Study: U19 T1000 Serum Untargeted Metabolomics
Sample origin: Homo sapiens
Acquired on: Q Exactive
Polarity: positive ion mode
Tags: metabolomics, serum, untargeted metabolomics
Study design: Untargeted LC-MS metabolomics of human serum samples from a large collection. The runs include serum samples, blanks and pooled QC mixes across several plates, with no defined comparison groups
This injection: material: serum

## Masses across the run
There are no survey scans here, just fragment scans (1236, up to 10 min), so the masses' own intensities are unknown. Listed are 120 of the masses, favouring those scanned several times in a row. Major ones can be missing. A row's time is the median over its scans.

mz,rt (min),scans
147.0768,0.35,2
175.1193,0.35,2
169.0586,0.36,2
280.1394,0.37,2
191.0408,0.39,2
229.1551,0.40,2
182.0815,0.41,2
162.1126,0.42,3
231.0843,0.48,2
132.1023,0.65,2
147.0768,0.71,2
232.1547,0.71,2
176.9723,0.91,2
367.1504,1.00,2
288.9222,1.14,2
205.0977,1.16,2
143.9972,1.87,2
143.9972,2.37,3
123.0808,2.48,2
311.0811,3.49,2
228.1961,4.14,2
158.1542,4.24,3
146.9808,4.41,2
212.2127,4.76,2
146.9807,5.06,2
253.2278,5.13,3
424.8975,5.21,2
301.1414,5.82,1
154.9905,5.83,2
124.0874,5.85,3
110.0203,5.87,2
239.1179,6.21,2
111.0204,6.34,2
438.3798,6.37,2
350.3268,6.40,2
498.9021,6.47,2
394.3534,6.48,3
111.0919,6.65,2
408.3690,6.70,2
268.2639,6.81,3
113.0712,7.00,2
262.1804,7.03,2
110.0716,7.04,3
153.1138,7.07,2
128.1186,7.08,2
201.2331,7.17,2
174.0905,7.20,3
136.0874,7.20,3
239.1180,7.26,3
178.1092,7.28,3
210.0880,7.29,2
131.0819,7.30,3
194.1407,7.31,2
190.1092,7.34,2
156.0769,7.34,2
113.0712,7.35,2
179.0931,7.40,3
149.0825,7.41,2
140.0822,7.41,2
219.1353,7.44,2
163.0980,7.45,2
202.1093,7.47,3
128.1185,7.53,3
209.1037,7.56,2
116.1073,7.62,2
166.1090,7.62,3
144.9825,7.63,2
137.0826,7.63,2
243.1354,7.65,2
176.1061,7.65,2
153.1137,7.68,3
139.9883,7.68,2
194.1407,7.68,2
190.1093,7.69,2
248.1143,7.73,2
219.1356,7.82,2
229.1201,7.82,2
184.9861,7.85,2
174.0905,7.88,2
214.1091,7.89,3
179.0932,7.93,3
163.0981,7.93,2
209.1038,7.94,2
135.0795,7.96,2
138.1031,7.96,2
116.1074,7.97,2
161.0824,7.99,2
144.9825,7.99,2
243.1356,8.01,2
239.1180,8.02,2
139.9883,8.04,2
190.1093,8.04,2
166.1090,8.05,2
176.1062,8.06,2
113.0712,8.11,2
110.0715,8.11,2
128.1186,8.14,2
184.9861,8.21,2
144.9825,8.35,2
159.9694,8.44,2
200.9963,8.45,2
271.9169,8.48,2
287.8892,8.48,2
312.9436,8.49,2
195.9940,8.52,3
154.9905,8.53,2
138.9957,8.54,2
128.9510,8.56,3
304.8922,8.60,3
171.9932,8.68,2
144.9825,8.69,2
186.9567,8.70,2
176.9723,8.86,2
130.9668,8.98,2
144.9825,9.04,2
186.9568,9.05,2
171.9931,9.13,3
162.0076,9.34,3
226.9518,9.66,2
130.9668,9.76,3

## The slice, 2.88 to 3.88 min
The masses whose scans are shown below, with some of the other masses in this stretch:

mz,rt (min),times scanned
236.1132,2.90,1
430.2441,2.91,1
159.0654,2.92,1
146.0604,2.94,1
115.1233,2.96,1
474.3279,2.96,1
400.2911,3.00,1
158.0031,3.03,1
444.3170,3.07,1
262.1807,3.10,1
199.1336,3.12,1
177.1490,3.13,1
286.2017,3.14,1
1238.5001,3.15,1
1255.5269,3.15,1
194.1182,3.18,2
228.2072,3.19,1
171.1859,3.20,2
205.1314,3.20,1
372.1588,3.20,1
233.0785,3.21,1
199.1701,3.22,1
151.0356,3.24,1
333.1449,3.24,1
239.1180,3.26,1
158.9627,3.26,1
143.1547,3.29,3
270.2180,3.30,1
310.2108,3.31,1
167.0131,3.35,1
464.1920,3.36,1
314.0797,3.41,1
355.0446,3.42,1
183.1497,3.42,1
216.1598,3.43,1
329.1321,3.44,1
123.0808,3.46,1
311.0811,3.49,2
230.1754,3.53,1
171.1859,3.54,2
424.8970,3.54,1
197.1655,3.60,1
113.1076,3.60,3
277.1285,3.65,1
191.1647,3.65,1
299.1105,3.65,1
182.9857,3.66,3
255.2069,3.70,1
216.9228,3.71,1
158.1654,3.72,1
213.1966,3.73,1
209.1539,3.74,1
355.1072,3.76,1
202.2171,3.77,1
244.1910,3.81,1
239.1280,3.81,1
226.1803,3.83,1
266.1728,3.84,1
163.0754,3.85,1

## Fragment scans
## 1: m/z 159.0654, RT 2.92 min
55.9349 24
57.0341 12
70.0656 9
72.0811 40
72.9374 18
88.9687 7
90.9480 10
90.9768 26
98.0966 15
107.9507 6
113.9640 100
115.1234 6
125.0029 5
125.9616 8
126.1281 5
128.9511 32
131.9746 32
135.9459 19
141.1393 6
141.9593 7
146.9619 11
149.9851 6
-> Composition C7H11O4+; not identified further. A better scan would help confirm this. Much of the strong signal is not assigned to this ion.

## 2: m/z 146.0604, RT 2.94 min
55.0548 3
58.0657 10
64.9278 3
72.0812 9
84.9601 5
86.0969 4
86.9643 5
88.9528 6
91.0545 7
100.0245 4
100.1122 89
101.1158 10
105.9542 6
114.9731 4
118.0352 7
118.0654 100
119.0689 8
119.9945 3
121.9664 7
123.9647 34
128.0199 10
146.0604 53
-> Composition C9H8NO+; not identified further.

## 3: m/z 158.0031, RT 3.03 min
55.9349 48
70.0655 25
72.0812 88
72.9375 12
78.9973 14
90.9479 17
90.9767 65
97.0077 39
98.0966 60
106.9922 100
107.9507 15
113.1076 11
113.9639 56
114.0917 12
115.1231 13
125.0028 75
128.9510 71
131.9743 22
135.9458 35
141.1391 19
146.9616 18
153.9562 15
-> No confident formula. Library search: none.

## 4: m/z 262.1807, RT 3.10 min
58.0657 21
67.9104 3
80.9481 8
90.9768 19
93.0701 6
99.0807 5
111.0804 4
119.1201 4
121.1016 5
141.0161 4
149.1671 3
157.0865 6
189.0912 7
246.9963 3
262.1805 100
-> Ion C16H24NO2+, likely [M+H]+ of C16H23NO2; structure open.

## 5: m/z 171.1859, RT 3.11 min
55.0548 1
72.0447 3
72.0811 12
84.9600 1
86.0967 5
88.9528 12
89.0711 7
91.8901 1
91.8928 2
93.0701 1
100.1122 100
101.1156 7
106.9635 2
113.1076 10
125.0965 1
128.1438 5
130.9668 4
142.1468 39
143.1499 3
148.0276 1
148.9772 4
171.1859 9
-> Ion C10H23N2+, likely [M+H]+ of C10H22N2; structure open. (p = 0.89).
Possible structures for C10H22N2 [M+H]+ (probability):
N,N,N',N'-tetraethylethene-1,2-diamine, CCN(C=CN(CC)CC)CC 0.17
not listed 0.83
Peak assignments:
72.0811 C4H10N+
86.0967 C5H12N+
100.1122 C6H14N+
113.1076 C6H13N2+
128.1438 C8H18N+
171.1859 C10H23N2+ precursor

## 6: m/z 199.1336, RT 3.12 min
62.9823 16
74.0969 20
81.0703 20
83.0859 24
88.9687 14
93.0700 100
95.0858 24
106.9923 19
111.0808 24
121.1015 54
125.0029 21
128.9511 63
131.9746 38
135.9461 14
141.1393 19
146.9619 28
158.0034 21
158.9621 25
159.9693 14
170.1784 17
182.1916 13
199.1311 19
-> Ion C11H19O3+, likely [M+H]+ of C11H18O3; structure open. Much of the strong signal is not assigned to this ion.

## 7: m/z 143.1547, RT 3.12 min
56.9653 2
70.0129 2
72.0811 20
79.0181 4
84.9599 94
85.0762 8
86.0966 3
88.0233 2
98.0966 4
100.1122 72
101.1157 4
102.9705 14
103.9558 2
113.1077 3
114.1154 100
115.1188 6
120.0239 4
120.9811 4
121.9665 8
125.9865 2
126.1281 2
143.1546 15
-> Ion C8H19N2+, likely [M+H]+ of C8H18N2; structure open. (p = 0.75).
Peak assignments:
72.0811 C4H10N+
85.0762 C4H9N2+
100.1122 C6H14N+
143.1546 C8H19N2+ precursor

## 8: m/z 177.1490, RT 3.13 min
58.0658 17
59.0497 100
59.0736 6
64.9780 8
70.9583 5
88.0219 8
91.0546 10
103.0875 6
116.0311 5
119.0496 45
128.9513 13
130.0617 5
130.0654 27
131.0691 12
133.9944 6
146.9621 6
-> Ion C9H21O3+, likely [M+H]+ of C9H20O3; structure open. Much of the strong signal is not assigned to this ion.

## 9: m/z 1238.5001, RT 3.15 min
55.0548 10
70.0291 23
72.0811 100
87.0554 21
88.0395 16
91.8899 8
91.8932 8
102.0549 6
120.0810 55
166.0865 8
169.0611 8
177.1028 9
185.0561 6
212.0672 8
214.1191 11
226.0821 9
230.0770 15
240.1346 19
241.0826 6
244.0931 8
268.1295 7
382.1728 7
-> Fragments with one fitting formula: 169.0611 C7H9N2O3+, 120.0810 C8H10N+, 102.0549 C4H8NO2+, 88.0395 C3H6NO2+, 87.0554 C3H7N2O+, 72.0811 C4H10N+, 70.0291 C3H4NO+, 55.0548 C4H7+. Possible markers: 120.0810 (phenylalanine immonium). No confident formula. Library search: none.

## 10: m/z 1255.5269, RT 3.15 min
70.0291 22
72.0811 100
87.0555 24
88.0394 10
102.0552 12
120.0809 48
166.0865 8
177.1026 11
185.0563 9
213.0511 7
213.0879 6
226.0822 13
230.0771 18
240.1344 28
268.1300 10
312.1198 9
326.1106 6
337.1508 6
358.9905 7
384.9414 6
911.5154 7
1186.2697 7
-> Fragments with one fitting formula: 120.0809 C8H10N+, 102.0552 C4H8NO2+, 88.0394 C3H6NO2+, 87.0555 C3H7N2O+, 72.0811 C4H10N+, 70.0291 C3H4NO+. Possible markers: 120.0809 (phenylalanine immonium). No confident formula. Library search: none.

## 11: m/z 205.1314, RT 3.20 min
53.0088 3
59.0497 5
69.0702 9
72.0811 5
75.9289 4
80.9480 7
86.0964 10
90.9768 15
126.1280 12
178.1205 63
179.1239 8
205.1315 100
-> Best ion formula, uncertain: C10H18N2NaO+. (p = 0.66).
Peak assignments:
59.0497 C3H7O+
69.0702 C5H9+
72.0811 C4H10N+
86.0964 C5H12N+
126.1280 C8H16N+
178.1205 C9H17NNaO+
205.1315 C10H18N2NaO+ precursor

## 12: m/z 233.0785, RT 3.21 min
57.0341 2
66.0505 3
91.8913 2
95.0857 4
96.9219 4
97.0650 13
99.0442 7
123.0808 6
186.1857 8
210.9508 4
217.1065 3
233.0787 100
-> Ion C11H14NaO4+, likely [M+Na]+ of C11H14O4; structure open. A better scan would help confirm this. (p = 0.85).
Peak assignments:
57.0341 C3H5O+
95.0857 C7H11+
97.0650 C6H9O+
99.0442 C5H7O2+
123.0808 C8H11O+
233.0787 C11H14NaO4+ precursor

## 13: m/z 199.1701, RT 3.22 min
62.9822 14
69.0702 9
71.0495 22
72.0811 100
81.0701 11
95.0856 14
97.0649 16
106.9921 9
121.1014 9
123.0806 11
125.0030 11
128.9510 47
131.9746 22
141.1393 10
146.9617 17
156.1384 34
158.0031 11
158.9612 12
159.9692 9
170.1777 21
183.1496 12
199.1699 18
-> Best ion formula, uncertain: C12H23O2+. Much of the strong signal is not assigned to this ion.

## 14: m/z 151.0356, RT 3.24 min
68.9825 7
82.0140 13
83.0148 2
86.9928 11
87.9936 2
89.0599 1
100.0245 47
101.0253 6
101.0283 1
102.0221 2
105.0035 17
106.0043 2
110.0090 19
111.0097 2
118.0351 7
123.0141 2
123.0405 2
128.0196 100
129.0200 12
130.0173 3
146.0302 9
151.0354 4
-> Reads as magnesium adduct ion (MgC5H7N2O2+). (p = 0.79)

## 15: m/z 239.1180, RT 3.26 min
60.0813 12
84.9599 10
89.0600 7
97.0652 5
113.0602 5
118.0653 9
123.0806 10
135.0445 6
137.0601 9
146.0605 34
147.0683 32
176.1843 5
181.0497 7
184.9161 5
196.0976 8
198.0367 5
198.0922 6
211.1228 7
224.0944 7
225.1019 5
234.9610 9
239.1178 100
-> Best ion formula, uncertain: C15H15N2O+. A better scan would help confirm this.

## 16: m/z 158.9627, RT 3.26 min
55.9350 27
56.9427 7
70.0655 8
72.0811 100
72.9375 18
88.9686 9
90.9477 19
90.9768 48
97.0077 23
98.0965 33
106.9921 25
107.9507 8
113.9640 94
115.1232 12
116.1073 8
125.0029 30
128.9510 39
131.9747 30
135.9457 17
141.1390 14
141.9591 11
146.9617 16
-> Likely salt cluster ion. A better scan would help confirm this. (p = 0.78)

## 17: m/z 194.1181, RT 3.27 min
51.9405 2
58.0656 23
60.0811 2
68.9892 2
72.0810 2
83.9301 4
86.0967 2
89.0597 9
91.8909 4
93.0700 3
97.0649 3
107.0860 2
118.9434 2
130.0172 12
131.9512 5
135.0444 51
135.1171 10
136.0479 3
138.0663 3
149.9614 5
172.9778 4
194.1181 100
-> Best ion formula, uncertain: C11H16NO2+. (p = 0.62).
Possible structures (probability):
(3-carboxyphenyl)methyl-trimethylazanium, C[N+](C)(C)Cc1cccc(C(=O)O)c1 as [M]+ 0.34
(4-carboxyphenyl)methyl-trimethylazanium, C[N+](C)(C)Cc1ccc(C(=O)O)cc1 as [M]+ 0.12
1,3-Benzodioxolylbutanamine, CCC(N)Cc1ccc2c(c1)OCO2 as [M+H]+ 0.05
not listed 0.49
Peak assignments:
58.0656 C3H8N+
60.0811 C3H10N+
72.0810 C4H10N+
86.0967 C5H12N+
93.0700 C7H9+
97.0649 C6H9O+
107.0860 C8H11+
135.0444 C8H7O2+
135.1171 C10H15+
194.1181 C11H16NO2+ precursor

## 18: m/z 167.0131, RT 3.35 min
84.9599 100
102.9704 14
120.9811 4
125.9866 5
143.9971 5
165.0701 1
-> Likely inorganic or metal-containing ion. (p = 0.80)

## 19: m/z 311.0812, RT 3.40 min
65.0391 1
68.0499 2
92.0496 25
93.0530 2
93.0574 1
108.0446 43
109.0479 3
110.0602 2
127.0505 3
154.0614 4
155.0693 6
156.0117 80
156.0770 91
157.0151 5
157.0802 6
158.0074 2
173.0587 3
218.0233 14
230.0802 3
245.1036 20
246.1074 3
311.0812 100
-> Level 2: Sulfadimethoxine | C12H14N4O4S | [M+H]+ | COc1cc(NS(=O)(=O)c2ccc(N)cc2)nc(OC)n1 Alternative with the same formula: Sulfadoxine (COc1ncnc(NS(=O)(=O)c2ccc(N)cc2)c1OC).
Peak assignments:
65.0391 C5H5+
92.0496 C6H6N+
108.0446 C6H6NO+
110.0602 C6H8NO+
127.0505 C5H7N2O2+
154.0614 C6H8N3O2+
156.0117 C6H6NO2S+
156.0770 C6H10N3O2+
218.0233 C6H8N3O4S+
245.1036 C12H13N4O2+
311.0812 C12H15N4O4S+ precursor

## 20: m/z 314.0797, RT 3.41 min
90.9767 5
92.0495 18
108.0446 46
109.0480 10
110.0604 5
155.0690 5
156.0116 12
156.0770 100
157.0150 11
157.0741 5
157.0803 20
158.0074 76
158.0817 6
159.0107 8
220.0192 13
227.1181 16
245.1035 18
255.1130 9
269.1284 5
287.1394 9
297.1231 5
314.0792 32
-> Fragments with one fitting formula: 156.0770 C6H10N3O2+, 110.0604 C6H8NO+, 108.0446 C6H6NO+, 92.0495 C6H6N+. No confident formula. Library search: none.

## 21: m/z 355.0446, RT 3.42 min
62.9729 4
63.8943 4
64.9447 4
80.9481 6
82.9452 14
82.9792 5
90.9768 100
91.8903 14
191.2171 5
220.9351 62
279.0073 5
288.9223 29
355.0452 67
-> Comes out with scan 19, and the two masses fit one molecule, C12H14N4O4S, as [M+H]+ there and [M+2Na-H]+ here. Going by this scan only: Likely inorganic or metal-containing ion. (p = 0.80)

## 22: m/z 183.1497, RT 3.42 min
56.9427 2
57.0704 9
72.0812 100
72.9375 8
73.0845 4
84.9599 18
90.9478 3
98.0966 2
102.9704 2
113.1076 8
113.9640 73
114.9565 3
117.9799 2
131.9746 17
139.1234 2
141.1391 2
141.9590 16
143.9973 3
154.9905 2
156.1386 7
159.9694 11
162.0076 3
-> Ion C10H19N2O+, likely [M+H]+ of C10H18N2O; structure open. Much of the strong signal is not assigned to this ion.

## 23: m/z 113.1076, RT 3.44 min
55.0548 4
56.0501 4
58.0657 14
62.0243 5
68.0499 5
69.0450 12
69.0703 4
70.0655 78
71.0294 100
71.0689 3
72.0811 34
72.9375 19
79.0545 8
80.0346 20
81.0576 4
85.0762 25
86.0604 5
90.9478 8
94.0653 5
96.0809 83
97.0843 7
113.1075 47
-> Composition C6H13N2+; not identified further. (p = 1.00).
Peak assignments:
55.0548 C4H7+
56.0501 C3H6N+
58.0657 C3H8N+
68.0499 C4H6N+
69.0450 C3H5N2+
70.0655 C4H8N+
72.0811 C4H10N+
85.0762 C4H9N2+
96.0809 C6H10N+
113.1075 C6H13N2+ precursor

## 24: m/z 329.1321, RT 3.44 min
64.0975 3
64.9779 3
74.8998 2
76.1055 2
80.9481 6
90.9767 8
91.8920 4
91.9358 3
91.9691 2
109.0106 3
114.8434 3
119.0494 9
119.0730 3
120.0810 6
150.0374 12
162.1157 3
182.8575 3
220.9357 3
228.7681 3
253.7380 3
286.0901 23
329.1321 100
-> Ion C18H21N2O2S+, likely [M+H]+ of C18H20N2O2S; structure open. (p = 0.88).
Peak assignments:
109.0106 C6H5S+
119.0494 C8H7O+
119.0730 C8H9N+•
120.0810 C8H10N+
150.0374 C8H8NS+
162.1157 C10H14N2+•
286.0901 C16H16NO2S+
329.1321 C18H21N2O2S+ precursor

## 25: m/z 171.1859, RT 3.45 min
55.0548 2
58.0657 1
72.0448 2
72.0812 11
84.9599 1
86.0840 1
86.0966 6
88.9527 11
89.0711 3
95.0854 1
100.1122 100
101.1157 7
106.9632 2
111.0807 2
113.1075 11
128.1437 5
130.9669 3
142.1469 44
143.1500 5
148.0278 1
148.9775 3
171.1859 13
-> Ion C10H23N2+, likely [M+H]+ of C10H22N2; structure open. (p = 0.89).
Possible structures for C10H22N2 [M+H]+ (probability):
N,N,N',N'-tetraethylethene-1,2-diamine, CCN(C=CN(CC)CC)CC 0.17
not listed 0.83
Peak assignments:
72.0812 C4H10N+
86.0966 C5H12N+
100.1122 C6H14N+
113.1075 C6H13N2+
128.1437 C8H18N+
171.1859 C10H23N2+ precursor

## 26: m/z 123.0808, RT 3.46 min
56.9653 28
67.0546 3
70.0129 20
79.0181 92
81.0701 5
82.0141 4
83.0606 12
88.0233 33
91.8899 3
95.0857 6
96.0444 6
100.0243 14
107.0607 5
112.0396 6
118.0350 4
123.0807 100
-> Ion C8H11O+, likely [M+H]+ of C8H10O; structure open.

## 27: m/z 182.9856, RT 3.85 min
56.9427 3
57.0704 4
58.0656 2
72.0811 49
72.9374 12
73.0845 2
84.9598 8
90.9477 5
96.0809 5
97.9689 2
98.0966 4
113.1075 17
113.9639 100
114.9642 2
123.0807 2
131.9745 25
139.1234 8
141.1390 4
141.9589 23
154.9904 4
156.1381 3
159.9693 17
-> Reads as iron adduct ion (FeC5H7N2O2+). (p = 0.82)

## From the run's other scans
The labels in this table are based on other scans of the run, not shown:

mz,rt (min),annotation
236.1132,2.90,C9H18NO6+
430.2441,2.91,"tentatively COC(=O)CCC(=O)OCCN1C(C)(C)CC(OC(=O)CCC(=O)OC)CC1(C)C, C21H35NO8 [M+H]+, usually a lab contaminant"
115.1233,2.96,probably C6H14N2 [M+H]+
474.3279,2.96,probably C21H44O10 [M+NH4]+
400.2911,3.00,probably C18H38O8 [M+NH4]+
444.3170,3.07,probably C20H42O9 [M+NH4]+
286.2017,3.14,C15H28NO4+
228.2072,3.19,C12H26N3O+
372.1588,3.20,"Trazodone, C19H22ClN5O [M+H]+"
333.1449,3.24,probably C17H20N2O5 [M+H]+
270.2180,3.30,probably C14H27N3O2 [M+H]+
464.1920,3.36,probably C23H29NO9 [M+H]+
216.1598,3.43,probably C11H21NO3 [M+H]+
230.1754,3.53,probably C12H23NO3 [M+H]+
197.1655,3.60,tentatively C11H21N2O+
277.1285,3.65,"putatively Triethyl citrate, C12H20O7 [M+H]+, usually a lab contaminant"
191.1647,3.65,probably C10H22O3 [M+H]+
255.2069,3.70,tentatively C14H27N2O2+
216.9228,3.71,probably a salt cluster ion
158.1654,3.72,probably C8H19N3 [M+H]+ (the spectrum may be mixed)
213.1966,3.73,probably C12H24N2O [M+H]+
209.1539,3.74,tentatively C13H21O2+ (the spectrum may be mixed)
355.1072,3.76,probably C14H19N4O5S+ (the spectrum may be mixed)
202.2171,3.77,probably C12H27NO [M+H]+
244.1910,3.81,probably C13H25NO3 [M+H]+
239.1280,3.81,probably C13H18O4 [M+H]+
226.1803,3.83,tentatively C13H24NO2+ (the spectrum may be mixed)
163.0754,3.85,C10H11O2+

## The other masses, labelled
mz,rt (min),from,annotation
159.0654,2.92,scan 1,probably C7H11O4+ (the spectrum may be mixed)
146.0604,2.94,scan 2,probably C9H8NO+
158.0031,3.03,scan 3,unlabelled
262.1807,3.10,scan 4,probably C16H23NO2 [M+H]+
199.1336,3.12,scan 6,probably C11H18O3 [M+H]+ (the spectrum may be mixed)
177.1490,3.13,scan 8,probably C9H20O3 [M+H]+ (the spectrum may be mixed)
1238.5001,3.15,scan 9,unlabelled
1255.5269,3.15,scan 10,unlabelled
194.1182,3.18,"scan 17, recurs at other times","tentatively C11H16NO2+ (perhaps background, or a peak's tail)"
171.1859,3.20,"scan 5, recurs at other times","probably C10H22N2 [M+H]+ (perhaps background, or a peak's tail)"
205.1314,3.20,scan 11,tentatively C10H18N2NaO+
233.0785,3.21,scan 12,probably C11H14O4 [M+Na]+
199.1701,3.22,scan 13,tentatively C12H23O2+ (the spectrum may be mixed)
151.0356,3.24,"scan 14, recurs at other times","probably a magnesium adduct ion (perhaps background, or a peak's tail)"
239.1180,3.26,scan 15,tentatively C15H15N2O+
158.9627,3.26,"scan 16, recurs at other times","probably a salt cluster ion (perhaps background, or a peak's tail)"
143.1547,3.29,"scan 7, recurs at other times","probably C8H18N2 [M+H]+ (perhaps background, or a peak's tail)"
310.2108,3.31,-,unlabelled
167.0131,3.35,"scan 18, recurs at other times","probably an inorganic or metal-containing ion (perhaps background, or a peak's tail)"
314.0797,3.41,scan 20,unlabelled
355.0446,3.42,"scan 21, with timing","probably [M+2Na-H]+ of the molecule that gives 311.0811 (putatively Sulfadimethoxine or an isomer), often an added standard"
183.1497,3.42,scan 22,probably C10H18N2O [M+H]+ (the spectrum may be mixed)
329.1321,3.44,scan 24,probably C18H20N2O2S [M+H]+
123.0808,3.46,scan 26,probably C8H10O [M+H]+
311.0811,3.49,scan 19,"putatively Sulfadimethoxine or an isomer, C12H14N4O4S [M+H]+, often an added standard"
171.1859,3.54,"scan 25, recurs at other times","probably C10H22N2 [M+H]+ (perhaps background, or a peak's tail)"
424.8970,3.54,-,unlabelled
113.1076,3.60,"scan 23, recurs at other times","C6H13N2+ (perhaps background, or a peak's tail)"
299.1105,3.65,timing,"probably [M+Na]+ of the molecule that gives 277.1285 (putatively Triethyl citrate), usually a lab contaminant"
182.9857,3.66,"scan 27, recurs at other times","probably an iron adduct ion (perhaps background, or a peak's tail)"
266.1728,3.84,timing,probably [M+Na]+ of the molecule that gives 244.1910 (C13H25NO3)

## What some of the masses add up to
- At 3.49 min, 2 masses probably come from one molecule, putatively Sulfadimethoxine or an isomer (C12H14N4O4S), often an added standard: 311.0811 [M+H]+ and 355.0446 [M+2Na-H]+.
- At 3.65 min, 2 masses probably come from one molecule, putatively Triethyl citrate (C12H20O7), usually a lab contaminant: 277.1285 [M+H]+ and 299.1105 [M+Na]+.
- At 3.81 min, 2 masses probably come from one molecule, C13H25NO3: 244.1910 [M+H]+ and 266.1728 [M+Na]+.